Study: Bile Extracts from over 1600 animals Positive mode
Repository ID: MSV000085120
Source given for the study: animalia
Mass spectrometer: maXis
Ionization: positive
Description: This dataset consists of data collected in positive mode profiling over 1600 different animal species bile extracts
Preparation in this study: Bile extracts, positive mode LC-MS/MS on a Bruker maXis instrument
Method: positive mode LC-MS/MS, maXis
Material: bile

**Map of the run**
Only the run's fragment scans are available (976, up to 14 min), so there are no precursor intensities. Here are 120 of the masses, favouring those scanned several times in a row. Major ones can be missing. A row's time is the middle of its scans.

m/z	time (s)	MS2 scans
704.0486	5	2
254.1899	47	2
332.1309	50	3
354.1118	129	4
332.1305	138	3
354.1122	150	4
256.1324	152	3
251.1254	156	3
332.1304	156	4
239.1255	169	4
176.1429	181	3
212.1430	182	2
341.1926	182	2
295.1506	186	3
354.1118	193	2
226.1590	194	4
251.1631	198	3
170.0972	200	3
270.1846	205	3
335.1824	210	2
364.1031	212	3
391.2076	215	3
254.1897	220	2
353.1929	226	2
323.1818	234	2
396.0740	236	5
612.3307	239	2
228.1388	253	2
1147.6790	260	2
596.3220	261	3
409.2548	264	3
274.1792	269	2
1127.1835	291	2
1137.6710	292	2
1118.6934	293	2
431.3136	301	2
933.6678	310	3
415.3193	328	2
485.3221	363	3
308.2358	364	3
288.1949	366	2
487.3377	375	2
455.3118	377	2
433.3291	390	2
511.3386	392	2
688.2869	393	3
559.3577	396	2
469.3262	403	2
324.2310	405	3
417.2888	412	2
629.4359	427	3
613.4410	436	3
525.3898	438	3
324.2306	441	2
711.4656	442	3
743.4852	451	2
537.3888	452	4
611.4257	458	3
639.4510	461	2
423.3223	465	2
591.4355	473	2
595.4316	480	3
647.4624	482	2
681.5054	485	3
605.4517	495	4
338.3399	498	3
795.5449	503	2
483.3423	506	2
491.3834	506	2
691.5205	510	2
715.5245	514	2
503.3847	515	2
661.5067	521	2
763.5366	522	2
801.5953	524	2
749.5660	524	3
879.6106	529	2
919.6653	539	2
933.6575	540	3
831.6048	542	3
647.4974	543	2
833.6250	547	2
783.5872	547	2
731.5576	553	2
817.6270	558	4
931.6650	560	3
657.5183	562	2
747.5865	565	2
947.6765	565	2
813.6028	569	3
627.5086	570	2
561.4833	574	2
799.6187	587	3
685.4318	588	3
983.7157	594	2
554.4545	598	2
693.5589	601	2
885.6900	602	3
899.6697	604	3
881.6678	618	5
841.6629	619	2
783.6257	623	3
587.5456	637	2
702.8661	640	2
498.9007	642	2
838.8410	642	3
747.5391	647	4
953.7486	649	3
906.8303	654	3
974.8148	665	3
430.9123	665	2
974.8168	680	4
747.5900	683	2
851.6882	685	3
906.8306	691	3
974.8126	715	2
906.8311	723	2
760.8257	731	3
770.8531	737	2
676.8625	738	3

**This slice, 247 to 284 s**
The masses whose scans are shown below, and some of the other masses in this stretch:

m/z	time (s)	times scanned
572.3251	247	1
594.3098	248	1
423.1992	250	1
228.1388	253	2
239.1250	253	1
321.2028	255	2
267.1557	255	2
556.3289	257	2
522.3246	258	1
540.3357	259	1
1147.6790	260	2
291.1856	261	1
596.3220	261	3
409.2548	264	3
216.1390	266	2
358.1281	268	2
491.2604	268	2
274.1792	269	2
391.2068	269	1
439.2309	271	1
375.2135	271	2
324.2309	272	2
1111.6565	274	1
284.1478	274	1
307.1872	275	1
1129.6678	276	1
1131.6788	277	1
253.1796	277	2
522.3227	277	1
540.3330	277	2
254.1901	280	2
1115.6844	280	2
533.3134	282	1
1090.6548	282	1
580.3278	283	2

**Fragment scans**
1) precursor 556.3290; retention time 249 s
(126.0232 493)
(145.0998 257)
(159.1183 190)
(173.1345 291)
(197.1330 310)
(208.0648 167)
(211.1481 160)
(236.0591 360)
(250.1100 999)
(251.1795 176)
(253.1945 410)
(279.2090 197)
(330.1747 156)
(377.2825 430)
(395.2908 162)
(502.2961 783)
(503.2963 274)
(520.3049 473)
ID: Ion formula C29H50NO7S+; adduct and structure open. Confidence 1.00. Class: Steroids and steroid derivatives.
Peak formulas, by exact mass: 126.0232 = C2H8NO3S+; 145.0998 = C11H13+; 173.1345 = C10H21S+; 197.1330 = C15H17+; 208.0648 = C7H14NO4S+; 211.1481 = C16H19+; 236.0591 = C8H14NO5S+; 250.1100 = C10H20NO4S+; 251.1795 = C19H23+; 253.1945 = C19H25+; 279.2090 = C21H27+; 330.1747 = C16H28NO4S+; 377.2825 = C27H37O+; 395.2908 = C27H39O2+; 502.2961 = C29H44NO4S+ (3 H2O lost); 520.3049 = C29H46NO5S+ (2 H2O lost)

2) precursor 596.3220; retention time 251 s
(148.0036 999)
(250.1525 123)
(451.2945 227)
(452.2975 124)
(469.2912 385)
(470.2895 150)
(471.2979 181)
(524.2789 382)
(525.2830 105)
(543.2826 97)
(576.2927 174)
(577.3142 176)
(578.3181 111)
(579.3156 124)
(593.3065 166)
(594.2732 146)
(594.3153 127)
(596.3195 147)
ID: Ion formula probably C29H51NNaO8S+. Confidence 0.73. Class: Steroids and steroid derivatives.

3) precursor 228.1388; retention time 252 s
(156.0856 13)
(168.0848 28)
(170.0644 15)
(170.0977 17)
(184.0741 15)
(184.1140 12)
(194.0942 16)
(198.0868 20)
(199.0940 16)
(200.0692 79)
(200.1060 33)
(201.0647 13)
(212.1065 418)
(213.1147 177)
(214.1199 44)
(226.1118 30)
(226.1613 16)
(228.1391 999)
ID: Ranked ion formulas (unconfirmed): C15H18NO+, score 0.93. If right, neutral C15H17NO, [M+H]+. If C15H18NO+: peaks explained: 212.1065 C14H14NO+, 200.1060 C13H14NO+, 170.0977 C12H12N+.

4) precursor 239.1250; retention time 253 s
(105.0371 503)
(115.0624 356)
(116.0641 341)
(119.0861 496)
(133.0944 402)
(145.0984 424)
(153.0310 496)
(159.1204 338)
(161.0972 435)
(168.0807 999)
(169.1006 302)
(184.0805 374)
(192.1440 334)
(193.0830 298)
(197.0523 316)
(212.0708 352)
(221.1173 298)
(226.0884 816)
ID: Ion formula probably C13H19O4+. A better scan would help confirm this. Some main peaks are unassigned, so the spectrum may be mixed.

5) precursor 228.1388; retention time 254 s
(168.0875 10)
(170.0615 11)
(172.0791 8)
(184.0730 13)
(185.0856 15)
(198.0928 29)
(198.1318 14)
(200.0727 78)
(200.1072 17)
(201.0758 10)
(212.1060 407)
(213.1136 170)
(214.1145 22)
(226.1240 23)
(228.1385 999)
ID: Ion formula probably C15H18NO+. Confidence 0.68.
Peak formulas, by exact mass: 198.0928 = C13H12NO+ (C2H6 lost); 200.1072 = C13H14NO+ (C2H4 lost); 212.1060 = C14H14NO+ (CH4 lost); 228.1385 = precursor
Ranked candidates for C15H17NO [M+H]+: 5-ethyl-2,3,4,10-tetrahydro-1H-acridin-9-one, CCc1cccc2c(=O)c3c([nH]c12)CCCC3 (11%); not listed (89%)

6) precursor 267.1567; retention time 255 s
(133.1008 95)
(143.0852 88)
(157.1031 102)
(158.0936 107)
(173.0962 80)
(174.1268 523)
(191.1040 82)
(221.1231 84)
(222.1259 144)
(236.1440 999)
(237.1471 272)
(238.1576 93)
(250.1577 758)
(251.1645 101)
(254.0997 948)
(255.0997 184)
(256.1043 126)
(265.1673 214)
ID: Not annotated.

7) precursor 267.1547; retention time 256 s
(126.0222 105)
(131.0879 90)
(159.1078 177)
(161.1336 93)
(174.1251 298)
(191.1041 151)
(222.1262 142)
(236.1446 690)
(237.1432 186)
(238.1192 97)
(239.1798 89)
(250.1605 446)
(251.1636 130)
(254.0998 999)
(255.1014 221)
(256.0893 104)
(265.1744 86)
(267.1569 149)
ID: Losses from the precursor: CH2O to 237.1432.

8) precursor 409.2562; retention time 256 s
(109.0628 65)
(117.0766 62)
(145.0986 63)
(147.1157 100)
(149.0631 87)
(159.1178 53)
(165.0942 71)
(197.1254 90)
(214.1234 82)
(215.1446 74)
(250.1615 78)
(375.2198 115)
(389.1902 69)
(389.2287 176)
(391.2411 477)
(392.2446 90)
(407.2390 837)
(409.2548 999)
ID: Ion formula C21H38NaO6+; adduct and structure open. A better scan would help confirm this.

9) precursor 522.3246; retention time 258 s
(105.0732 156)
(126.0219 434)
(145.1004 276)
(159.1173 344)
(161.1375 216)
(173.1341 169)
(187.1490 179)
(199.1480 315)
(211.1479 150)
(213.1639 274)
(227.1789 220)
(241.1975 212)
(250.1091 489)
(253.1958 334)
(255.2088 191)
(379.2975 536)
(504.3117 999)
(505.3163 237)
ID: Ion C29H48NO5S+, likely [M+H-2H2O]+ of C29H51NO7S; structure open. Confidence 0.86. Class: Steroids and steroid derivatives.
Peak formulas, by exact mass: 105.0732 = C5H13S+; 126.0219 = C2H8NO3S+; 145.1004 = C11H13+; 159.1173 = C12H15+; 173.1341 = C10H21S+; 187.1490 = C14H19+; 199.1480 = C15H19+; 211.1479 = C16H19+; 213.1639 = C16H21+; 227.1789 = C17H23+; 241.1975 = C15H29S+; 255.2088 = C19H27+; 379.2975 = C27H39O+; 504.3117 = C29H46NO4S+ (H2O lost)
Ranked candidates for C29H51NO7S [M+H-2H2O]+: CC(CCCC(C)C1CCC2C3C(O)CC4CC(O)CCC4(C)C3CC(O)C12C)C(=O)NCCS(=O)(=O)O (45%); not listed (55%)

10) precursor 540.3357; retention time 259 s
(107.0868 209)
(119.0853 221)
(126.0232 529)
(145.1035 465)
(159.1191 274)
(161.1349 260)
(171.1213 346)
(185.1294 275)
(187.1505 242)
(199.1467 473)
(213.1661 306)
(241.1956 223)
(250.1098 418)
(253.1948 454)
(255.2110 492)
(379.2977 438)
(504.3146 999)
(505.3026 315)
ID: Comes out with scan 9, and together they fit one molecule, C29H51NO7S, as [M+H-2H2O]+ there and [M+H-H2O]+ here. So this ion is probably C29H50NO6S+.
Peak formulas, by exact mass: 107.0868 = C8H11+; 119.0853 = C9H11+; 126.0232 = C2H8NO3S+; 145.1035 = C8H17S+; 159.1191 = C9H19S+; 161.1349 = C9H21S+; 171.1213 = C10H19S+; 187.1505 = C11H23S+; 199.1467 = C15H19+; 213.1661 = C13H25S+; 241.1956 = C18H25+; 250.1098 = C10H20NO4S+; 253.1948 = C19H25+; 255.2110 = C19H27+; 379.2977 = C27H39O+; 504.3146 = C29H46NO4S+ (2 H2O lost)
Ranked candidates for C29H51NO7S [M+H-H2O]+: CC(CCCC(C)C1CCC2C3C(O)CC4CC(O)CCC4(C)C3CC(O)C12C)C(=O)NCCS(=O)(=O)O (26%); not listed (74%)

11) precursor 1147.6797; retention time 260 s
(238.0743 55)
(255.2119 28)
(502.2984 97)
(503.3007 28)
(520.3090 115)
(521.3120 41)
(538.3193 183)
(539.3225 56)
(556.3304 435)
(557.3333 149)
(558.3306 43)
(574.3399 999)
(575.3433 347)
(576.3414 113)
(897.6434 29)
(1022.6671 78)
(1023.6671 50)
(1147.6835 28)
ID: Ion formula C58H103N2O16S2+; adduct and structure open. Some main peaks are unassigned, so the spectrum may be mixed.

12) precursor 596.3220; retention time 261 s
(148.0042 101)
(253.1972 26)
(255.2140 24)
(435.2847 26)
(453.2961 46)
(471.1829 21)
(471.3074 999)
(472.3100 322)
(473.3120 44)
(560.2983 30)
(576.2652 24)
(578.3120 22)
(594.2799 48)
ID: Ion C29H51NNaO8S+, likely [M+Na]+ of C29H51NO8S; structure open. Confidence 0.99.
Ranked candidates for C29H51NO8S [M+Na]+: CC(CCC(O)C(C)C1C(O)CC2C3C(O)CC4CC(O)CCC4(C)C3CCC21C)C(=O)NCCS(=O)(=O)O (in silico) (7%); CC(CCC(O)C(C)C1CCC2C3C(O)CC4CC(O)CCC4(C)C3CC(O)C12C)C(=O)NCCS(=O)(=O)O (in silico) (4%); CC(CCCC(C)C1CC(O)C2C3CC(O)C4(O)CC(O)CCC4(C)C3CCC12C)C(=O)NCCS(=O)(=O)O (4%); not listed (85%)

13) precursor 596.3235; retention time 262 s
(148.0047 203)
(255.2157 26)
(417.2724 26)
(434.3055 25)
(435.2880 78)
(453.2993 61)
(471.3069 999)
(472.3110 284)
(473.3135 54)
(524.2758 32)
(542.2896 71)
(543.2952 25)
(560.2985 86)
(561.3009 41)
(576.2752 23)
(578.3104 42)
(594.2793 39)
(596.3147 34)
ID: Ion C29H51NNaO8S+, likely [M+Na]+ of C29H51NO8S; structure open. Confidence 0.97. Class: Steroids and steroid derivatives.
Peak formulas, by exact mass: 578.3104 = C29H49NNaO7S+ (H2O lost); 596.3147 = precursor
Ranked candidates for C29H51NO8S [M+Na]+: CC(CCC(O)C(C)C1C(O)CC2C3C(O)CC4CC(O)CCC4(C)C3CCC21C)C(=O)NCCS(=O)(=O)O (in silico) (7%); CC(CCC(O)C(C)C1CCC2C3C(O)CC4CC(O)CCC4(C)C3CC(O)C12C)C(=O)NCCS(=O)(=O)O (in silico) (4%); CC(CCCC(C)C1CC(O)C2C3CC(O)C4(O)CC(O)CCC4(C)C3CCC12C)C(=O)NCCS(=O)(=O)O (4%); not listed (85%)

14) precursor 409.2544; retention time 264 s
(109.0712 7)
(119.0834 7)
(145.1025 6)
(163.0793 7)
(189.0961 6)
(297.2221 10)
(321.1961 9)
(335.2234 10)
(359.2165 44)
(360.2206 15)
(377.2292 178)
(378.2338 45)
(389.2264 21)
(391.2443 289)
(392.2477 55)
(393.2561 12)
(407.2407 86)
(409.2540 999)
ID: Ion C21H38NaO6+, likely [M+Na]+ of C21H38O6; structure open. Confidence 0.97.
Peak formulas, by exact mass: 377.2292 = C20H34NaO5+ (CH4O lost); 391.2443 = C21H36NaO5+ (H2O lost); 409.2540 = precursor
Ranked candidates for C21H38O6 [M+Na]+: COC(=O)C(C)C1CCC(C)(O)C(O)CCC(C)=CCCC(C)(O)C(O)C1 (6%); 3-methoxy Prostaglandin F1-alpha, CCCCCC(O)C=CC1C(O)CC(O)C1CCCCC(CC(=O)O)OC (5%); not listed (89%)

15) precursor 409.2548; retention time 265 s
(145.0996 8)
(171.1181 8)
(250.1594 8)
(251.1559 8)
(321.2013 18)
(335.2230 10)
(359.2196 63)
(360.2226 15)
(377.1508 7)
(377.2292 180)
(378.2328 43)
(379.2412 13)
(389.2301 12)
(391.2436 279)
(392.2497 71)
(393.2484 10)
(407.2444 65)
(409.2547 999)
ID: Ion C21H38NaO6+, likely [M+Na]+ of C21H38O6; structure open. Confidence 0.96.
Peak formulas, by exact mass: 321.2013 = C17H30NaO4+ (C4H8O2 lost); 377.2292 = C20H34NaO5+ (CH4O lost); 379.2412 = C20H36NaO5+ (CH2O lost); 391.2436 = C21H36NaO5+ (H2O lost); 409.2547 = precursor
Ranked candidates for C21H38O6 [M+Na]+: COC(=O)C(C)C1CCC(C)(O)C(O)CCC(C)=CCCC(C)(O)C(O)C1 (6%); 3-methoxy Prostaglandin F1-alpha, CCCCCC(O)C=CC1C(O)CC(O)C1CCCCC(CC(=O)O)OC (5%); not listed (89%)

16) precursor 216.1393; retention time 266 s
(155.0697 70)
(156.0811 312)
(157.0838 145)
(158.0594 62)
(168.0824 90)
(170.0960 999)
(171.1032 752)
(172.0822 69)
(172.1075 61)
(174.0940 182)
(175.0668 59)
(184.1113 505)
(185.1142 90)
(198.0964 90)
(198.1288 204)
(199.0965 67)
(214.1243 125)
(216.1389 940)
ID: Ion formula probably C14H18NO+. Confidence 0.59.
Peak formulas, by exact mass: 156.0811 = C11H10N+ (C3H8O lost); 158.0594 = C10H8NO+ (C4H10 lost); 170.0960 = C12H12N+ (C2H6O lost); 184.1113 = C13H14N+ (CH4O lost); 198.1288 = C14H16N+ (H2O lost); 216.1389 = precursor
Ranked candidates for C14H17NO [M+H]+: 2-(1,2,3,4-tetrahydrocarbazol-9-yl)ethanol, OCCn1c2c(c3ccccc31)CCCC2 (10%); not listed (90%)

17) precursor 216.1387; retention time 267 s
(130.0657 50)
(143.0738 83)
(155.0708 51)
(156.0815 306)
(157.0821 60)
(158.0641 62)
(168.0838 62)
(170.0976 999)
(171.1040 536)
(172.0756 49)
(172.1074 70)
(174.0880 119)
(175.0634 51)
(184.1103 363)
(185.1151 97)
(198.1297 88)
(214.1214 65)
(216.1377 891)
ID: Ion formula probably C14H18NO+. Confidence 0.59.
Peak formulas, by exact mass: 130.0657 = C9H8N+ (C5H10O lost); 156.0815 = C11H10N+ (C3H8O lost); 170.0976 = C12H12N+ (C2H6O lost); 172.0756 = C11H10NO+ (C3H8 lost); 184.1103 = C13H14N+ (CH4O lost); 216.1377 = precursor
Ranked candidates for C14H17NO [M+H]+: 2-(1,2,3,4-tetrahydrocarbazol-9-yl)ethanol, OCCn1c2c(c3ccccc31)CCCC2 (10%); not listed (90%)

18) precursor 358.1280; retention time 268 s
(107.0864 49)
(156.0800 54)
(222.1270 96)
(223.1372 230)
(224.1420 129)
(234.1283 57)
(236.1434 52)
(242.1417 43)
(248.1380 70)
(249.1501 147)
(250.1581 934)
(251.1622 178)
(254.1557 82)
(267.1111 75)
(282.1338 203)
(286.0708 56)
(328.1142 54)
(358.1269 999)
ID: Ranked ion formulas (unconfirmed): C19H20NO6+, score 0.71; C14H29ClNO3S2+, score 0.20. If right, neutral C19H19NO6, [M+H]+. If C19H20NO6+: assigned ions: 328.1142 C18H18NO5+, 286.0708 C15H12NO5+, 236.1434 C17H18N+, 234.1283 C17H16N+, 224.1420 C16H18N+, 222.1270 C16H16N+, 156.0800 C11H10N+, 107.0864 C8H11+.

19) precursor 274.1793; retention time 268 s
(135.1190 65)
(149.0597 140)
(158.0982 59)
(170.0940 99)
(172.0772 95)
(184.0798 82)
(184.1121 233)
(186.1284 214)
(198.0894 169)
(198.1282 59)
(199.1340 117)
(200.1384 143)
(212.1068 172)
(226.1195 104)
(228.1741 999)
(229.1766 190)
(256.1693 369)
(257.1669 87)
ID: Ion C17H24NO2+, likely [M+H]+ of C17H23NO2; structure open. Confidence 0.80.
Peak formulas, by exact mass: 149.0597 = C9H9O2+; 184.1121 = C13H14N+ (C4H10O2 lost); 186.1284 = C13H16N+ (C4H8O2 lost); 198.1282 = C14H16N+ (C3H8O2 lost); 212.1068 = C14H14NO+; 228.1741 = C16H22N+ (CH2O2 lost); 256.1693 = C17H22NO+ (H2O lost)

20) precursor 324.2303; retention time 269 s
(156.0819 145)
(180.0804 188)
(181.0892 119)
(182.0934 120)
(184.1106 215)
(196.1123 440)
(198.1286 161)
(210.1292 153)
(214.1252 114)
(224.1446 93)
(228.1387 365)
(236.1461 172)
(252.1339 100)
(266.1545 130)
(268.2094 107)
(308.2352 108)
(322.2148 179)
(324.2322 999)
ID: Ion formula probably C22H30NO+. Confidence 0.53.
Peak formulas, by exact mass: 156.0819 = C11H10N+; 180.0804 = C13H10N+; 184.1106 = C13H14N+; 196.1123 = C14H14N+; 198.1286 = C14H16N+; 210.1292 = C15H16N+; 224.1446 = C16H18N+; 228.1387 = C15H18NO+ (C7H12 lost); 266.1545 = C18H20NO+ (C4H10 lost); 324.2322 = precursor

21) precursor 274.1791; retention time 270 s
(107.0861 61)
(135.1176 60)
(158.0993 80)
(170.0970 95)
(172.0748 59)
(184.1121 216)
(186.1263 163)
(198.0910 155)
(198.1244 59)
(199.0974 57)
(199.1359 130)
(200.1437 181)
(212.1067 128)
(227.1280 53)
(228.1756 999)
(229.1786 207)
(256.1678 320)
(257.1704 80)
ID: Ion C17H24NO2+, likely [M+H]+ of C17H23NO2; structure open. Confidence 0.81.
Peak formulas, by exact mass: 107.0861 = C8H11+; 135.1176 = C10H15+; 170.0970 = C12H12N+; 172.0748 = C11H10NO+; 184.1121 = C13H14N+ (C4H10O2 lost); 186.1263 = C13H16N+ (C4H8O2 lost); 200.1437 = C14H18N+ (C3H6O2 lost); 212.1067 = C14H14NO+; 228.1756 = C16H22N+ (CH2O2 lost); 256.1678 = C17H22NO+ (H2O lost)

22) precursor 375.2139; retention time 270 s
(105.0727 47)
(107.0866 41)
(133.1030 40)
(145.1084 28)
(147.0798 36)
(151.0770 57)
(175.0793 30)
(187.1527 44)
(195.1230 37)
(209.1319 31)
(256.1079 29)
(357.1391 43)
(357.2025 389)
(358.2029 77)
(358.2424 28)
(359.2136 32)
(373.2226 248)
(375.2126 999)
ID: Ion formula probably C20H32NaO5+.

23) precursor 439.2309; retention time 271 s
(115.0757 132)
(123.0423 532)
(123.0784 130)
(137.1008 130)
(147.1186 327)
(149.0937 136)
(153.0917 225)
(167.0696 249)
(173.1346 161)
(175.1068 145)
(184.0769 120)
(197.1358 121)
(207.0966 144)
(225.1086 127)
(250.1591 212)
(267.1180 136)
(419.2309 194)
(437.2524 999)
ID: Not annotated.

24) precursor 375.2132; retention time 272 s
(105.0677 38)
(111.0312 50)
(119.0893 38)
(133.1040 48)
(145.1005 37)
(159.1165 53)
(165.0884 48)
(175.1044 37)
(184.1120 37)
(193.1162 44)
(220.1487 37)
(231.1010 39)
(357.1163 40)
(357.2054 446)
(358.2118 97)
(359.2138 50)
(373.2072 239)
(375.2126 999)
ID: Ion formula probably C20H32NaO5+. Confidence 0.66.
Peak formulas, by exact mass: 145.1005 = C11H13+; 159.1165 = C12H15+; 165.0884 = C8H14NaO2+; 231.1010 = C12H16NaO3+; 357.2054 = C20H30NaO4+ (H2O lost)

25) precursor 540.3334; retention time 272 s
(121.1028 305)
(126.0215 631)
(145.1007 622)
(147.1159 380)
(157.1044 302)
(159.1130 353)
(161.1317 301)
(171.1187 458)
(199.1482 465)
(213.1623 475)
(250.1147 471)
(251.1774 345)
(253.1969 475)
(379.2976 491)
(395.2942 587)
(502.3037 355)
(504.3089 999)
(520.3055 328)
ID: Ion formula C29H50NO6S+; adduct and structure open. Confidence 0.99.
Peak formulas, by exact mass: 126.0215 = C2H8NO3S+; 145.1007 = C11H13+; 147.1159 = C11H15+; 157.1044 = C9H17S+; 161.1317 = C12H17+; 171.1187 = C10H19S+; 199.1482 = C15H19+; 213.1623 = C16H21+; 251.1774 = C19H23+; 379.2976 = C27H39O+; 504.3089 = C29H46NO4S+ (2 H2O lost)
Ranked candidates for C29H51NO7S [M+H-H2O]+: CC(CCCC(C)C1CCC2C3C(O)CC4CC(O)CCC4(C)C3CC(O)C12C)C(=O)NCCS(=O)(=O)O (26%); not listed (74%)

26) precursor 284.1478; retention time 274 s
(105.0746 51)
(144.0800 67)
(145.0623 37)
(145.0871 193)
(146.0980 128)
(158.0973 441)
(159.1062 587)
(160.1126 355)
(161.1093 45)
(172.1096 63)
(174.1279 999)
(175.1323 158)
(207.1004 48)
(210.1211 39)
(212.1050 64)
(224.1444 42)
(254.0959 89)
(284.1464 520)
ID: Ion formula probably C18H22NS+. Confidence 0.51.
Peak formulas, by exact mass: 105.0746 = C5H13S+; 144.0800 = C10H10N+; 146.0980 = C7H16NS+; 158.0973 = C11H12N+; 160.1126 = C11H14N+; 174.1279 = C12H16N+; 284.1464 = precursor

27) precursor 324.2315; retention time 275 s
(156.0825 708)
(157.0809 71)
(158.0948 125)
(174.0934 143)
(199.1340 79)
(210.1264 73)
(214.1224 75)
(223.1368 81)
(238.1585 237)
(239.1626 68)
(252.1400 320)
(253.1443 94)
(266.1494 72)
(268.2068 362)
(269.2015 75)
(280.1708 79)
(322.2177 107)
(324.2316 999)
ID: Ion formula probably C22H30NO+. Confidence 0.56.
Peak formulas, by exact mass: 158.0948 = C11H12N+; 210.1264 = C15H16N+; 214.1224 = C14H16NO+; 238.1585 = C17H20N+ (C5H10O lost); 252.1400 = C17H18NO+ (C5H12 lost); 268.2068 = C19H26N+ (C3H4O lost); 280.1708 = C19H22NO+ (C3H8 lost); 324.2316 = precursor

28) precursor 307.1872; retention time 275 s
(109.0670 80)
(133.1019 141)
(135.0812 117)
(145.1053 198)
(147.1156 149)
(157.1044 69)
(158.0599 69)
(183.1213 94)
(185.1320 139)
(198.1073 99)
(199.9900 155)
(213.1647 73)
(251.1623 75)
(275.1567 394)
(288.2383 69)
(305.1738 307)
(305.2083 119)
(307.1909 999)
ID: Small ions: 133.1019 C10H13+.

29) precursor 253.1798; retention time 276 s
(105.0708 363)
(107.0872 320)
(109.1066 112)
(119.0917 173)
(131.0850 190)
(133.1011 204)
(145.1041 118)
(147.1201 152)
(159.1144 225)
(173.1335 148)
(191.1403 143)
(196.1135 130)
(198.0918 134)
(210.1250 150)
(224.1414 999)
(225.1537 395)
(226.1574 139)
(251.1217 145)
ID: Ion formula probably C15H25O3+. Some main peaks are unassigned, so the spectrum may be mixed.

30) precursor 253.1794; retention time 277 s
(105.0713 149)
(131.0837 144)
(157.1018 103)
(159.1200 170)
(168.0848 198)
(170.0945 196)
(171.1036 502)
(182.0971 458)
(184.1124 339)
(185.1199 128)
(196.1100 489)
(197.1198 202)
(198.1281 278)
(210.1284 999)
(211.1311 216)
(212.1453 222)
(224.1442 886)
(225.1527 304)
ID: Ion formula probably C15H25O3+. A better scan would help confirm this. Some main peaks are unassigned, so the spectrum may be mixed.

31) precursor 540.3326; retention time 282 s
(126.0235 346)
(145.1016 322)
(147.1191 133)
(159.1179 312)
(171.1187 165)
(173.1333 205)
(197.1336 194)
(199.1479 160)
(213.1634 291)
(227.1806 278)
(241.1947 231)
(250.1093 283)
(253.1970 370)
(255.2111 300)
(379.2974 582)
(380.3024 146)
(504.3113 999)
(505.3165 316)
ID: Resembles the [M+H-H2O]+ spectrum of Taurocholic acid (CC(CCC(=O)NCCS(=O)(=O)O)C1CCC2C3C(O)CC4CC(O)CCC4(C)C3CC(O)C12C, m/z 498.2884); the precursor differs by +C3H6. Ion formula C29H50NO6S+. Treat the relationship as a lead only.
Peak formulas, by exact mass: 145.1016 = C11H13+; 147.1191 = C8H19S+; 159.1179 = C12H15+; 171.1187 = C10H19S+; 173.1333 = C13H17+; 197.1336 = C15H17+; 199.1479 = C15H19+; 213.1634 = C16H21+; 241.1947 = C18H25+; 255.2111 = C19H27+; 379.2974 = C27H39O+; 504.3113 = C29H46NO4S+ (2 H2O lost)

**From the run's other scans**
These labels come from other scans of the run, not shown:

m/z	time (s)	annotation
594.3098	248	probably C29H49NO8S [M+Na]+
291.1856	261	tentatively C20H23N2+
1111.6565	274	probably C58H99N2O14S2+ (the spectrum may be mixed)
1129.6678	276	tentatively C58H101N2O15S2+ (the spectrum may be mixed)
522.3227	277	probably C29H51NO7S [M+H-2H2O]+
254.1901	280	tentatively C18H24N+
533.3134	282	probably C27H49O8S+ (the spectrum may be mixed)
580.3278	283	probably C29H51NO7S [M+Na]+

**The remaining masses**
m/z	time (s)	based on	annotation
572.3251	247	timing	probably [M+H]+ of the molecule that gives 594.3098 (C29H49NO8S)
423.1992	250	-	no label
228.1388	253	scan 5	tentatively C15H18NO+
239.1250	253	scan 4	tentatively C13H19O4+ (the spectrum may be mixed)
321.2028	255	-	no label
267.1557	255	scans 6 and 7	no label
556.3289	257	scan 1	C29H50NO7S+
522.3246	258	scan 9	probably C29H51NO7S [M+H-2H2O]+
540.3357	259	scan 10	C29H50NO6S+
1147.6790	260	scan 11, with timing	probably [2M+H]+ of the molecule that gives 596.3220 (C29H51NO8S)
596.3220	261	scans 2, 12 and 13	probably C29H51NO8S [M+Na]+
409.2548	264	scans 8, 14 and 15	probably C21H38O6 [M+Na]+
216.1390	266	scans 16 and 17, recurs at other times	tentatively C14H18NO+ (perhaps background, or a peak's tail)
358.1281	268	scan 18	no label
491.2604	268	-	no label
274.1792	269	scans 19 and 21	probably C17H23NO2 [M+H]+
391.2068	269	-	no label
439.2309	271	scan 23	no label
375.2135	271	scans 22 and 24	tentatively C20H32NaO5+
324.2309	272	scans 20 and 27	tentatively C22H30NO+
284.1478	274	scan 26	tentatively C18H22NS+
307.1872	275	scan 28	no label
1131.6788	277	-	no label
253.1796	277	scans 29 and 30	tentatively C15H25O3+ (the spectrum may be mixed)
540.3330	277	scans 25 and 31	C29H50NO6S+
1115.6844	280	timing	probably [2M+H]+ of the molecule that gives 580.3278 (C29H51NO7S)
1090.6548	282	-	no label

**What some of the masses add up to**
- At 248 s, 2 masses probably come from one molecule, C29H49NO8S: 594.3098 [M+Na]+ and 572.3251 [M+H]+.
- At 261 s, 2 masses probably come from one molecule, C29H51NO8S: 596.3220 [M+Na]+ and 1147.6790 [2M+H]+.
- At 283 s, 2 masses probably come from one molecule, C29H51NO7S: 580.3278 [M+Na]+ and 1115.6844 [2M+H]+.